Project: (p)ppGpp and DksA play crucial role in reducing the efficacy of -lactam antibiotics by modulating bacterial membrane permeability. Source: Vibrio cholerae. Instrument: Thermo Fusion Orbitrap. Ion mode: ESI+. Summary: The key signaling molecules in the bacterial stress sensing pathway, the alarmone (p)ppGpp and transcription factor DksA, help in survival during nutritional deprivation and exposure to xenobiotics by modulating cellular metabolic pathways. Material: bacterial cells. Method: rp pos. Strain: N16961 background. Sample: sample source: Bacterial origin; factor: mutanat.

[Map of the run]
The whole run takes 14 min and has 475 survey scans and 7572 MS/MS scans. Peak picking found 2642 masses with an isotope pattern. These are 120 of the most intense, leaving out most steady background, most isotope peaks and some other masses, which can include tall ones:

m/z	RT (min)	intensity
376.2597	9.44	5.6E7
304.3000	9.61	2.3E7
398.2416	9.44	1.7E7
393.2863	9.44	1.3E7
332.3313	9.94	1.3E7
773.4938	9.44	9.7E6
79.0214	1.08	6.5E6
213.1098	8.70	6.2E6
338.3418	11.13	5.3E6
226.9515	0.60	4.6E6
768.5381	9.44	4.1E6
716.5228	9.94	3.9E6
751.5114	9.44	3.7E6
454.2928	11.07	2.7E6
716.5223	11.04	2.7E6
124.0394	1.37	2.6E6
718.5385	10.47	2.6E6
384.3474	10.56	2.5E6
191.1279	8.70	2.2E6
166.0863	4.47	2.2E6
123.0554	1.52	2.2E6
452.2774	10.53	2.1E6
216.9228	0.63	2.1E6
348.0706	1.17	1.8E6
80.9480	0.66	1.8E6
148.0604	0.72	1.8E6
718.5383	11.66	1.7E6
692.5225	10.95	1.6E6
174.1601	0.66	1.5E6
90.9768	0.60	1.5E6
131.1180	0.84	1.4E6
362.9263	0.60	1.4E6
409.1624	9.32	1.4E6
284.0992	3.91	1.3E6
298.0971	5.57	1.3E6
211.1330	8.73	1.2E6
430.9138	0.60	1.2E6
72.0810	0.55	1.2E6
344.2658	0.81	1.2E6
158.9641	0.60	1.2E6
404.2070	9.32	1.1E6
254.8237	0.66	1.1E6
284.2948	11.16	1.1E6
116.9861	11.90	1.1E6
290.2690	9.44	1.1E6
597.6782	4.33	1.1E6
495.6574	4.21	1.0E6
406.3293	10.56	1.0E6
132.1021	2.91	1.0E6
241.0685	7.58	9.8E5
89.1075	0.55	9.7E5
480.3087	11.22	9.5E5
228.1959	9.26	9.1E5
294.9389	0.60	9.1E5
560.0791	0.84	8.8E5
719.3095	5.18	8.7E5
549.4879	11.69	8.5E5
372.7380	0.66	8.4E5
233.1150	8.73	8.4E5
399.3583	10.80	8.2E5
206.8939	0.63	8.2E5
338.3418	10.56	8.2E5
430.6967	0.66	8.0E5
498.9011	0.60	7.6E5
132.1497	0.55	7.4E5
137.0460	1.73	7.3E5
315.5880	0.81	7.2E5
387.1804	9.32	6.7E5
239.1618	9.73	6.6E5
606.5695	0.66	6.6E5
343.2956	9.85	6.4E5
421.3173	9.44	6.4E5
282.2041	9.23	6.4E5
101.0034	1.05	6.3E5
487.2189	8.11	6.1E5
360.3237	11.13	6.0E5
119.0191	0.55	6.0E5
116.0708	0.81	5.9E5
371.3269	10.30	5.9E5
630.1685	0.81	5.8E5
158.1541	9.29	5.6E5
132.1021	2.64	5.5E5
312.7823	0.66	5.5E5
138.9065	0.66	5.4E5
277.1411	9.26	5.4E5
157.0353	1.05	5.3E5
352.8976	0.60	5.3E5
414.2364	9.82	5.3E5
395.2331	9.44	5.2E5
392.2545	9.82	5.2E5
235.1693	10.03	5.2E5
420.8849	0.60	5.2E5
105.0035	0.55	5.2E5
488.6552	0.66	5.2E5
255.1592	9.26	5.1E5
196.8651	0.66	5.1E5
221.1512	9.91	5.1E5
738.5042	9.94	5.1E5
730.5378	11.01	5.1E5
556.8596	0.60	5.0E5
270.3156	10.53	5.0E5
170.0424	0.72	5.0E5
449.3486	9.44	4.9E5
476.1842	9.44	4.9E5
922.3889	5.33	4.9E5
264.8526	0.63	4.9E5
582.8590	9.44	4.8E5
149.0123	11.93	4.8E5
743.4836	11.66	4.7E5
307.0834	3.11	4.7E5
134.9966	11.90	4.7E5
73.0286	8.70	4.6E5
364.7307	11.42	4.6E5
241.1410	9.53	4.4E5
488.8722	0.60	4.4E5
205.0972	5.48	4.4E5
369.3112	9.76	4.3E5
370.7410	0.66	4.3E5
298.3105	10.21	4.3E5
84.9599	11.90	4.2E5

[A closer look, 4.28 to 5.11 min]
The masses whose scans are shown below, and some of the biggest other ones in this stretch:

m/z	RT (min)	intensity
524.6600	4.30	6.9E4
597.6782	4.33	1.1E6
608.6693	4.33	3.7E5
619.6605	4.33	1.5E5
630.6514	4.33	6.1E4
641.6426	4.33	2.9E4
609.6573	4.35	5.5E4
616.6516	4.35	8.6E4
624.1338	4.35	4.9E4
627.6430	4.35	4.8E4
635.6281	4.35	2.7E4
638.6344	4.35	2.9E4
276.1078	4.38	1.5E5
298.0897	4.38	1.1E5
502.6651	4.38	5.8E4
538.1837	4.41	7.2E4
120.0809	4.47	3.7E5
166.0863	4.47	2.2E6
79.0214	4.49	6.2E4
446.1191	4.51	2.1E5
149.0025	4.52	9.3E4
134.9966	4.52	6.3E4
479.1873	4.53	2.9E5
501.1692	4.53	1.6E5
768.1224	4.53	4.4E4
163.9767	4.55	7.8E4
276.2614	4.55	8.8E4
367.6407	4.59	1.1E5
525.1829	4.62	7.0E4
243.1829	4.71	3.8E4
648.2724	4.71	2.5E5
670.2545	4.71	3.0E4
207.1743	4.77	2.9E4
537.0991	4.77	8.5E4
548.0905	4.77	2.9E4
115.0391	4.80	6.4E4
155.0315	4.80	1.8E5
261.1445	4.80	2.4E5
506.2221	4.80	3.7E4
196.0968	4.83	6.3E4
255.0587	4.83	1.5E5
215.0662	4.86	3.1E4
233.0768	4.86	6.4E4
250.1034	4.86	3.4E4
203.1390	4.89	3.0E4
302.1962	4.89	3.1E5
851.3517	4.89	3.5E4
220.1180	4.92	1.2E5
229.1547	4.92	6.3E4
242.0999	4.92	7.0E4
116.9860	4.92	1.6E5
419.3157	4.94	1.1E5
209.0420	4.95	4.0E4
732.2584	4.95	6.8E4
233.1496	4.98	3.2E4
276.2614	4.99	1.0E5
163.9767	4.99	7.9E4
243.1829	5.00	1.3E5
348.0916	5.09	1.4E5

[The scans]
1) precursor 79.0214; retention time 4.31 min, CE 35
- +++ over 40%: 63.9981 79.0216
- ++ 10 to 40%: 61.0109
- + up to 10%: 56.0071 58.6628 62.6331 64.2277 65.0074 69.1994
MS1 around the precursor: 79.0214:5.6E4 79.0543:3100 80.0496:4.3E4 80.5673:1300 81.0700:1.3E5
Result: [M+H]+ of C2H6OS; a weak lead is Dimethyl sulfoxide, C[S+](C)[O-] or something close to it.
Annotated peaks:
  79.0216 C2H7OS+ (precursor)
  61.0109 C2H5S+ (loss of H2O)
Candidates for C2H6OS [M+H]+, with the chance of each:
  Dimethyl sulfoxide, C[S+](C)[O-] 48%
  2-Mercaptoethanol, OCCS 8%
  none of these 44%

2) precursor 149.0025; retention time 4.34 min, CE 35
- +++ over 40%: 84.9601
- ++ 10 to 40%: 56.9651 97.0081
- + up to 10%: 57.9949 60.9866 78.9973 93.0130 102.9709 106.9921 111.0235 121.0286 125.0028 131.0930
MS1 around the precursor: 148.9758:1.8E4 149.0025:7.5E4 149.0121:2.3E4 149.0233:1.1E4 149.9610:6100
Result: Reads as calcium adduct ion (CaC5H5N2O+).

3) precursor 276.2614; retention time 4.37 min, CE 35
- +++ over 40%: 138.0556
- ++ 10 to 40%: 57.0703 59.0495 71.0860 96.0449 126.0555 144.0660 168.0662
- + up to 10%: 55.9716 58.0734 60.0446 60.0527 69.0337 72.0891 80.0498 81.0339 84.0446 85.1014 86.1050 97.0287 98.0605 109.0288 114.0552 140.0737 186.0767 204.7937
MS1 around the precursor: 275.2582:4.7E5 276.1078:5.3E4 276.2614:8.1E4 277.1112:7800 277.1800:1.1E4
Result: Ion formula C16H35O3+; adduct and structure open. What was isolated is the M+1 isotope of that ion.

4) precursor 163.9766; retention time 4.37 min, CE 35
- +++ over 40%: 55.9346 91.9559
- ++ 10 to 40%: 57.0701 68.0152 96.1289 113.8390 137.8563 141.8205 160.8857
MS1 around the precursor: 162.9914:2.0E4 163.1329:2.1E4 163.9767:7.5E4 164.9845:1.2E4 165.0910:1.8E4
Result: Likely inorganic or metal-containing ion.

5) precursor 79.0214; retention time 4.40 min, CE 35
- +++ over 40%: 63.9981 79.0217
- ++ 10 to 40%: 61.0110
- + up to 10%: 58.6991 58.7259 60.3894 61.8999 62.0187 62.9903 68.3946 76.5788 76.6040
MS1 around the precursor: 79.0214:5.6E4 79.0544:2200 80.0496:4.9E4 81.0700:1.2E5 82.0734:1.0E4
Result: Best structure, with high confidence: Dimethyl sulfoxide, C[S+](C)[O-] (C2H6OS, [M+H]+).
Annotated peaks:
  79.0217 C2H7OS+ (precursor)
  62.9903 CH3OS+ (loss of CH4)
  61.0110 C2H5S+ (loss of H2O)
Candidates for C2H6OS [M+H]+, with the chance of each:
  Dimethyl sulfoxide, C[S+](C)[O-] 90%
  none of these 10%

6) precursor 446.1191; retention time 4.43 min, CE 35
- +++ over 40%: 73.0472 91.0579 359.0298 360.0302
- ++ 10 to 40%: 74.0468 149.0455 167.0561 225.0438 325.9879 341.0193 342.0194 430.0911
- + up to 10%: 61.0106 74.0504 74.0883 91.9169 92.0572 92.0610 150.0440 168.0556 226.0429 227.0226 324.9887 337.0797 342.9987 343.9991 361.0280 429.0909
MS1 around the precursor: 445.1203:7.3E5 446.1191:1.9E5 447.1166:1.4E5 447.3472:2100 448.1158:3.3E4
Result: Likely siloxane background ion.

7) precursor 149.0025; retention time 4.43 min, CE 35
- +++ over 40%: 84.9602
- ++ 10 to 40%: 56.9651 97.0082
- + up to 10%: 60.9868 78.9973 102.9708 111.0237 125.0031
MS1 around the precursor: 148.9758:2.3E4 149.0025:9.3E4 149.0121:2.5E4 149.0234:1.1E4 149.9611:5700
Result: Reads as calcium adduct ion (CaC5H5N2O+).

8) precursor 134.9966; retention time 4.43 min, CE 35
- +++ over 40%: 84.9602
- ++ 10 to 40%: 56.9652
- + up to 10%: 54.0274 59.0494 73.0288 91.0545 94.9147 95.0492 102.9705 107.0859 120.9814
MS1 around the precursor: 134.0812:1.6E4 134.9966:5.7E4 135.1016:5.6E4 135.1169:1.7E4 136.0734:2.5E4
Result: Reads as calcium adduct ion (CaC2H7O4+). The spectrum may be mixed.

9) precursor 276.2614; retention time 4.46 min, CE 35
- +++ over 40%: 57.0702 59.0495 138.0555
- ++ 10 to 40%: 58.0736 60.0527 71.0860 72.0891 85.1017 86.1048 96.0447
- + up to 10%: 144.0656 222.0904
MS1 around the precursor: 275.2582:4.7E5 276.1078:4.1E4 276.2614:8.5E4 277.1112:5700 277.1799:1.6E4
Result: Ion C16H35O3+, likely [M+H]+ of C16H34O3; structure open. What was isolated is the M+1 isotope of that ion.

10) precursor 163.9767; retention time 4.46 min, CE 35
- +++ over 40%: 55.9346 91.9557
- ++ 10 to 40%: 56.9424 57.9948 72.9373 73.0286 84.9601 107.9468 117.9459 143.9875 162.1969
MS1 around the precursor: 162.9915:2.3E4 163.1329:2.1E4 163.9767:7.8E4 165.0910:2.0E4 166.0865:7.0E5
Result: Likely inorganic or metal-containing ion.

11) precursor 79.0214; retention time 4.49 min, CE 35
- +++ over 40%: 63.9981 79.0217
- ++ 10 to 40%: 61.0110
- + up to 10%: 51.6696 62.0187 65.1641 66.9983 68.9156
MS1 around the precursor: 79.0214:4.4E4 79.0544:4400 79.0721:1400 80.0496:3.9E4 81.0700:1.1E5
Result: Best structure, with high confidence: Dimethyl sulfoxide, C[S+](C)[O-] (C2H6OS, [M+H]+).
Annotated peaks:
  79.0217 C2H7OS+ (precursor)
  61.0110 C2H5S+ (loss of H2O)
Candidates for C2H6OS [M+H]+, with the chance of each:
  Dimethyl sulfoxide, C[S+](C)[O-] 90%
  none of these 10%

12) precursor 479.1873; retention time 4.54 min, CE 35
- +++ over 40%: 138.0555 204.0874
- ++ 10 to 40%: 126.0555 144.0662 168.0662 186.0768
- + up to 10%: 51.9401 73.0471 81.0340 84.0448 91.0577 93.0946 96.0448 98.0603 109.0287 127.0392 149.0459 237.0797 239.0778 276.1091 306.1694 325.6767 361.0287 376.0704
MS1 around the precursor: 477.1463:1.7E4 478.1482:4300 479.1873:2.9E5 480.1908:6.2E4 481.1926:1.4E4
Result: [M+H-H2O]+ of C19H32N2O13; probably (NAG)(NAM)-None, CC(=O)NC1C(OC2C(CO)OC(O)C(NC(C)=O)C2OC(C)C(=O)O)OC(CO)C(O)C1O or a near isomer.
Annotated peaks:
  204.0874 C8H14NO5+
  186.0768 C8H12NO4+
  168.0662 C8H10NO3+
  144.0662 C6H10NO3+
  138.0555 C7H8NO2+
  126.0555 C6H8NO2+
  96.0448 C5H6NO+
  84.0448 C4H6NO+
Candidates, with the chance of each:
  (NAG)(NAM)-None, CC(=O)NC1C(OC2C(CO)OC(O)C(NC(C)=O)C2OC(C)C(=O)O)OC(CO)C(O)C1O as [M+H-H2O]+ 48%
  (NAG)(anNAM)-None, CC(=O)NC1C(OC2C3COC(O3)C(NC(C)=O)C2OC(C)C(=O)O)OC(CO)C(O)C1O as [M+H]+ 7%
  beta-MurNAc-(1->4)-GlcpNAc, CC(=O)NC1C(O)OC(CO)C(OC2OC(CO)C(O)C(OC(C)C(=O)O)C2NC(C)=O)C1O as [M+H-H2O]+ 7%
  CC(=O)NC1C(OC(=O)C(C)OC2C(O)C(CO)OC(O)C2NC(C)=O)OC(CO)C(O)C1O as [M+H-H2O]+ 3%
  none of these 35%

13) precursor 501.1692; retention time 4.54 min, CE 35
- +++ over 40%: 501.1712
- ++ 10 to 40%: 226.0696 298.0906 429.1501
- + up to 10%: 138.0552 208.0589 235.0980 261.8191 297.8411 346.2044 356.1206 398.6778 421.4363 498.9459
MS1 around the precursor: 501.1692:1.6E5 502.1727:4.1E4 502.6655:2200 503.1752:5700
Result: [M+Na]+ of C19H30N2O12, probably (NAG)(anNAM)-None, CC(=O)NC1C(OC2C3COC(O3)C(NC(C)=O)C2OC(C)C(=O)O)OC(CO)C(O)C1O.
Annotated peaks:
  501.1712 C19H30N2NaO12+ (precursor)
  429.1501 C16H26N2NaO10+ (loss of C3H4O2)
  356.1206 C12H22NO11+
  298.0906 C11H17NNaO7+
  235.0980 C13H15O4+
  226.0696 C8H13NNaO5+
  208.0589 C8H11NNaO4+
  138.0552 C7H8NO2+
Candidates for C19H30N2O12 [M+Na]+, with the chance of each:
  (NAG)(anNAM)-None, CC(=O)NC1C(OC2C3COC(O3)C(NC(C)=O)C2OC(C)C(=O)O)OC(CO)C(O)C1O 74%
  none of these 26%

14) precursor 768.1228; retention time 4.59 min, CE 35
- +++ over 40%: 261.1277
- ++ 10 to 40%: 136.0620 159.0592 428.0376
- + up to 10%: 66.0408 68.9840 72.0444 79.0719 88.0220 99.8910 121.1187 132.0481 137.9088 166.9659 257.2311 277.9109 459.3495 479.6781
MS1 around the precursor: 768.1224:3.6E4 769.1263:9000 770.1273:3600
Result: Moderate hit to Coenzyme a, CC(C)(COP(=O)(O)OP(=O)(O)OCC1OC(n2cnc3c(N)ncnc32)C(O)C1OP(=O)(O)O)C(O)C(=O)NCCC(=O)NCCS; C21H36N7O16P3S as [M+H]+. The formula is firmer than the structure.
Annotated peaks:
  159.0592 C6H11N2OS+
  132.0481 C5H10NOS+
  88.0220 C3H6NS+
  72.0444 C3H6NO+

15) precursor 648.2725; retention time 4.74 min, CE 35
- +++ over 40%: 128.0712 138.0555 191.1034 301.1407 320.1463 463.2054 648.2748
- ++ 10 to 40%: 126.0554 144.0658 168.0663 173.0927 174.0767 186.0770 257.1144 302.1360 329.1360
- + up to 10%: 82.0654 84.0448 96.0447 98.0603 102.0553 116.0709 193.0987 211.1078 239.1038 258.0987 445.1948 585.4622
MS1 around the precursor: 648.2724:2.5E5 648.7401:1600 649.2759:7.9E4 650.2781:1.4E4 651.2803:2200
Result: Ion C26H42N5O14+, likely [M+H]+ of C26H41N5O14; structure open.
Annotated peaks:
  648.2748 C26H42N5O14+ (precursor)
  329.1360 C14H21N2O7+
  320.1463 C12H22N3O7+
  302.1360 C12H20N3O6+
  301.1407 C13H21N2O6+
  258.0987 C11H16NO6+
  257.1144 C11H17N2O5+
  239.1038 C11H15N2O4+
  211.1078 C10H15N2O3+
  193.0987 C10H13N2O2+
  191.1034 C7H15N2O4+
  186.0770 C8H12NO4+
  174.0767 C7H12NO4+
  173.0927 C7H13N2O3+
  168.0663 C8H10NO3+
  144.0658 C6H10NO3+
  138.0555 C7H8NO2+
  128.0712 C6H10NO2+
  126.0554 C6H8NO2+
  116.0709 C5H10NO2+
  84.0448 C4H6NO+
  82.0654 C5H8N+
Candidates, with the chance of each:
  CC(=O)NC1C2OCC(O2)C(O)C1OC(C)C(=O)NC(C)C(=O)NC(CCC(=O)NC(CCCC(N)C(=O)O)C(=O)O)C(=O)O as [M+H]+ 21%
  CC(=O)NC1C(O)OC(CO)C(O)C1OC(C)C(=O)NC(C)C(=O)NC(CCC(=O)NC(CCCC(N)C(=O)O)C(=O)O)C(=O)O as [M+H-H2O]+ 13%
  none of these 66%

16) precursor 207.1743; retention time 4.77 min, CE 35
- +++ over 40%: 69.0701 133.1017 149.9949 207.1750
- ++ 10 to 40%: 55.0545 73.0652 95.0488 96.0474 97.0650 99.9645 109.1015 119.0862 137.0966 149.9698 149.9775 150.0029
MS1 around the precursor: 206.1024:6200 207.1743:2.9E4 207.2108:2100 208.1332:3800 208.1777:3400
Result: Ion formula C14H23O+; adduct and structure open.
Annotated peaks:
  207.1750 C14H23O+ (precursor)
  137.0966 C9H13O+ (loss of C5H10)
  133.1017 C10H13+ (loss of C4H10O)
  119.0862 C9H11+ (loss of C5H12O)
  109.1015 C8H13+ (loss of C6H10O)
  97.0650 C6H9O+
  95.0488 C6H7O+
  73.0652 C4H9O+
  69.0701 C5H9+
  55.0545 C4H7+
Candidates for C14H22O [M+H]+, with the chance of each:
  delta-Methylionone, CC(=O)C(C)=CC1=C(C)CCCC1(C)C 13%
  Mayurone, CC1(C)CCCC2(C)CCC(=O)C3CC312 8%
  4-(1,5-Dimethylhex-4-enyl)cyclohex-2-enone, CC(C)=CCCC(C)C1C=CC(=O)CC1 8%
  none of these 71%

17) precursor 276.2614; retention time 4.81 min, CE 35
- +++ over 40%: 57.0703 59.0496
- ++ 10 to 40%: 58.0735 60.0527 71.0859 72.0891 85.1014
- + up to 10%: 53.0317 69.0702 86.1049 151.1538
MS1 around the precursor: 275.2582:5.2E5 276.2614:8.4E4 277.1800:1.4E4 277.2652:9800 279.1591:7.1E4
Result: Ion C16H35O3+, likely [M+H]+ of C16H34O3; structure open. What was isolated is the M+1 isotope of that ion.

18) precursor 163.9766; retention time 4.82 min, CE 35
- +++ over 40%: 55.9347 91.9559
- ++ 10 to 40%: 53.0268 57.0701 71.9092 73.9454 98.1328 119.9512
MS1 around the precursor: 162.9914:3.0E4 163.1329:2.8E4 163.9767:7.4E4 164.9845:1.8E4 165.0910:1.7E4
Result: Likely inorganic or metal-containing ion.

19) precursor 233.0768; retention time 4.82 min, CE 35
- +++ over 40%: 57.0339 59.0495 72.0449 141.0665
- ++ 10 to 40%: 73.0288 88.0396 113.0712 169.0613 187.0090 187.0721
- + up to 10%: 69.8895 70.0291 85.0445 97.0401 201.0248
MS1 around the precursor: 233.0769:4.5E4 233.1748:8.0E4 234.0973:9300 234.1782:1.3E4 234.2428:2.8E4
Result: Tentatively CC(NC(=O)C(=O)NC(C)C(=O)O)C(=O)O (C8H12N2O6, [M+H]+). The spectrum may be mixed.
Annotated peaks:
  187.0721 C7H11N2O4+ (loss of CH2O2)
  169.0613 C7H9N2O3+ (loss of CH2O2 + H2O)
  141.0665 C6H9N2O2+ (loss of C2H4O4)
  113.0712 C5H9N2O+
  97.0401 C4H5N2O+
  88.0396 C3H6NO2+
  73.0288 C3H5O2+
  72.0449 C3H6NO+
  70.0291 C3H4NO+
  59.0495 C3H7O+
  57.0339 C3H5O+
Candidates for C8H12N2O6 [M+H]+, with the chance of each:
  CC(NC(=O)C(=O)NC(C)C(=O)O)C(=O)O 64%
  none of these 36%

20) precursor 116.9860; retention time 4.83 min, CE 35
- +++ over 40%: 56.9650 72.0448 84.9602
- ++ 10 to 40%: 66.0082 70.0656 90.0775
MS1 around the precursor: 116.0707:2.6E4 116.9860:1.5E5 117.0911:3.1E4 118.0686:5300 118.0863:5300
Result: Likely inorganic or metal-containing ion. This scan alone may not settle the call.

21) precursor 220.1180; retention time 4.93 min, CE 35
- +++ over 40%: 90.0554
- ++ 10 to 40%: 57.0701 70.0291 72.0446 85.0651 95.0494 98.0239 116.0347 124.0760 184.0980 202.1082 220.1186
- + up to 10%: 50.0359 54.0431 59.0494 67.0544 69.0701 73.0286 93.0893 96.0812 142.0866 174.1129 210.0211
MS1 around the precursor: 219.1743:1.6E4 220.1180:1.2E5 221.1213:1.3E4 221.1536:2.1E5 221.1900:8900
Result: Level 2: pantothenic acid | C9H17NO5 | [M+H]+ | CC(C)(CO)C(O)C(=O)NCCC(=O)O.
Annotated peaks:
  220.1186 C9H18NO5+ (precursor)
  202.1082 C9H16NO4+ (loss of H2O)
  184.0980 C9H14NO3+ (loss of 2 H2O)
  174.1129 C8H16NO3+ (loss of CH2O2)
  142.0866 C7H12NO2+ (loss of C2H6O3)
  124.0760 C7H10NO+
  116.0347 C4H6NO3+ (*C(=O)NCCC(=O)O)
  98.0239 C4H4NO2+
  96.0812 C6H10N+
  95.0494 C6H7O+
  90.0554 C3H8NO2+
  85.0651 C5H9O+
  73.0286 C3H5O2+
  72.0446 C3H6NO+
  70.0291 C3H4NO+
  69.0701 C5H9+
  67.0544 C5H7+
  59.0494 C3H7O+
  57.0701 C4H9+

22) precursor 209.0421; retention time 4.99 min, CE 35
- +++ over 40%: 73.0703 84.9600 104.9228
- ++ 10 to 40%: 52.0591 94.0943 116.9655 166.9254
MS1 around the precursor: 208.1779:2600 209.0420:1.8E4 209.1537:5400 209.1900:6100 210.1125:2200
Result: Likely inorganic or metal-containing ion.

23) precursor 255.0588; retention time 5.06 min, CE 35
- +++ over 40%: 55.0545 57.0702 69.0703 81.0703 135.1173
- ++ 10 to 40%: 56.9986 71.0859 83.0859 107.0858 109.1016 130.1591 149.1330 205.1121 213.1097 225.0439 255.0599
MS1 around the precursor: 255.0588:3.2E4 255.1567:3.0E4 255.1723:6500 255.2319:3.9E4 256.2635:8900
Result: This mass peaks at the same time as that of scan 19, and together they fit one molecule, C8H12N2O6, as [M+H]+ there and [M+Na]+ here. So this ion is probably C8H12N2NaO6+.
Annotated peaks:
  255.0599 C8H12N2NaO6+ (precursor)
  83.0859 C6H11+
  81.0703 C6H9+
  71.0859 C5H11+
  69.0703 C5H9+
  57.0702 C4H9+
  55.0545 C4H7+

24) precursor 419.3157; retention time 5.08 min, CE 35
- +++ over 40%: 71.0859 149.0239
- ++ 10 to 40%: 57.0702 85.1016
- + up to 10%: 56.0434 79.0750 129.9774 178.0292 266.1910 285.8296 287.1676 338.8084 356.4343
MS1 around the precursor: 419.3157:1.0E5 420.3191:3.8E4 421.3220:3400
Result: Ranked ion formulas (unconfirmed): C26H43O4+ 0.79. If right, neutral C26H42O4, [M+H]+. If C26H43O4+: fragments: 149.0239 C8H5O3+, 85.1016 C6H13+, 71.0859 C5H11+, 57.0702 C4H9+. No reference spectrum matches.

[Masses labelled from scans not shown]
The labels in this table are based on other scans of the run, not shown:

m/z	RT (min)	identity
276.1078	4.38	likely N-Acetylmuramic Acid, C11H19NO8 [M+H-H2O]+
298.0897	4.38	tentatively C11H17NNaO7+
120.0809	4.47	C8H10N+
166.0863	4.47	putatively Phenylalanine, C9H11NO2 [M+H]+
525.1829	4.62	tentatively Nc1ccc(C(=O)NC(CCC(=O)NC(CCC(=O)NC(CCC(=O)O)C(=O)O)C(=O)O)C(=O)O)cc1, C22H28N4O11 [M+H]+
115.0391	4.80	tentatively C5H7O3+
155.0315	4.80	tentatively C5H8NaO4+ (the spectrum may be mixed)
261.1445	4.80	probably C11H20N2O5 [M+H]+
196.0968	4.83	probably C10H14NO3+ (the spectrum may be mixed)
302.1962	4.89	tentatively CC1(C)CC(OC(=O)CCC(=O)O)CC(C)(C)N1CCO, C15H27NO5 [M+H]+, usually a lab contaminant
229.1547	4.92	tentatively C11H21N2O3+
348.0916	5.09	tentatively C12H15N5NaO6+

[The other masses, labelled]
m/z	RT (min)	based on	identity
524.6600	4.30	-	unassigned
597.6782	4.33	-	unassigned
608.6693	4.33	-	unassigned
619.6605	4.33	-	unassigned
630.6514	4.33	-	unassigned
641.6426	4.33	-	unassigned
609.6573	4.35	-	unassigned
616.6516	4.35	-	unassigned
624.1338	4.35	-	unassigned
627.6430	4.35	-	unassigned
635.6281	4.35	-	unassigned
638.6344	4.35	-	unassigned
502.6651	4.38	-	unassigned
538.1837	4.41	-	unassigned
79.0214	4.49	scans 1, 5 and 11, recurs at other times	Dimethyl sulfoxide, C2H6OS [M+H]+, usually a lab contaminant (perhaps background, or a peak's tail)
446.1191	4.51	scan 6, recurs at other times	probably a siloxane background ion (perhaps background, or a peak's tail)
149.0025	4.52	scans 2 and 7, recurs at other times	probably a calcium adduct ion (perhaps background, or a peak's tail)
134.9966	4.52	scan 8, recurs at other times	probably a calcium adduct ion (perhaps background, or a peak's tail)
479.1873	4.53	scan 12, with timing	likely (NAG)(NAM)-None or an isomer, C19H32N2O13 [M+H-H2O]+, though it may just be [M+H]+ of the molecule that gives 501.1692 (likely (NAG)(anNAM)-None)
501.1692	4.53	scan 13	likely (NAG)(anNAM)-None, C19H30N2O12 [M+Na]+
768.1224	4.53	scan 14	tentatively Coenzyme a or an isomer, C21H36N7O16P3S [M+H]+
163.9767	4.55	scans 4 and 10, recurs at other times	probably an inorganic or metal-containing ion (perhaps background, or a peak's tail)
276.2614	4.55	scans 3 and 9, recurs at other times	perhaps an isotope peak of C16H35O3+ (perhaps background, or a peak's tail)
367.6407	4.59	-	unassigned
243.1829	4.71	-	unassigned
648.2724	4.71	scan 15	probably C26H41N5O14 [M+H]+
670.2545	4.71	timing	probably [M+Na]+ of the molecule that gives 648.2724 (C26H41N5O14)
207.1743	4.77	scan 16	C14H23O+
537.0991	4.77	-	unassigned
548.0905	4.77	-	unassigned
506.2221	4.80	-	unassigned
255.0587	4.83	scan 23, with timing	probably [M+Na]+ of the molecule that gives 233.0768 (tentatively CC(NC(=O)C(=O)NC(C)C(=O)O)C(=O)O)
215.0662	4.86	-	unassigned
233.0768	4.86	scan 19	tentatively CC(NC(=O)C(=O)NC(C)C(=O)O)C(=O)O, C8H12N2O6 [M+H]+ (the spectrum may be mixed)
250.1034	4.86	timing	probably [M+NH4]+ of the molecule that gives 233.0768 (tentatively CC(NC(=O)C(=O)NC(C)C(=O)O)C(=O)O)
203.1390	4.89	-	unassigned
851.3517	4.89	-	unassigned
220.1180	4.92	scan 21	putatively pantothenic acid, C9H17NO5 [M+H]+
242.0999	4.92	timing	probably [M+Na]+ of the molecule that gives 220.1180 (putatively pantothenic acid)
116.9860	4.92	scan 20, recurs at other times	probably an inorganic or metal-containing ion (perhaps background, or a peak's tail)
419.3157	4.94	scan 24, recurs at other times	unassigned (perhaps background, or a peak's tail)
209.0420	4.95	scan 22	probably an inorganic or metal-containing ion
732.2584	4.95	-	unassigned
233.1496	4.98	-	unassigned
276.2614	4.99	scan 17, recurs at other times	perhaps an isotope peak of C16H35O3+ (perhaps background, or a peak's tail)
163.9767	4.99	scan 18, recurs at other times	probably an inorganic or metal-containing ion (perhaps background, or a peak's tail)
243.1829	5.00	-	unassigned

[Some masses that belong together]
- At 4.71 min, 2 masses probably come from one molecule, C26H41N5O14: 648.2724 [M+H]+ and 670.2545 [M+Na]+.
- At 4.86 min, 3 masses probably come from one molecule, tentatively CC(NC(=O)C(=O)NC(C)C(=O)O)C(=O)O (C8H12N2O6): 233.0768 [M+H]+, 255.0587 [M+Na]+ and 250.1034 [M+NH4]+.
- At 4.92 min, 2 masses probably come from one molecule, putatively pantothenic acid (C9H17NO5): 220.1180 [M+H]+ and 242.0999 [M+Na]+.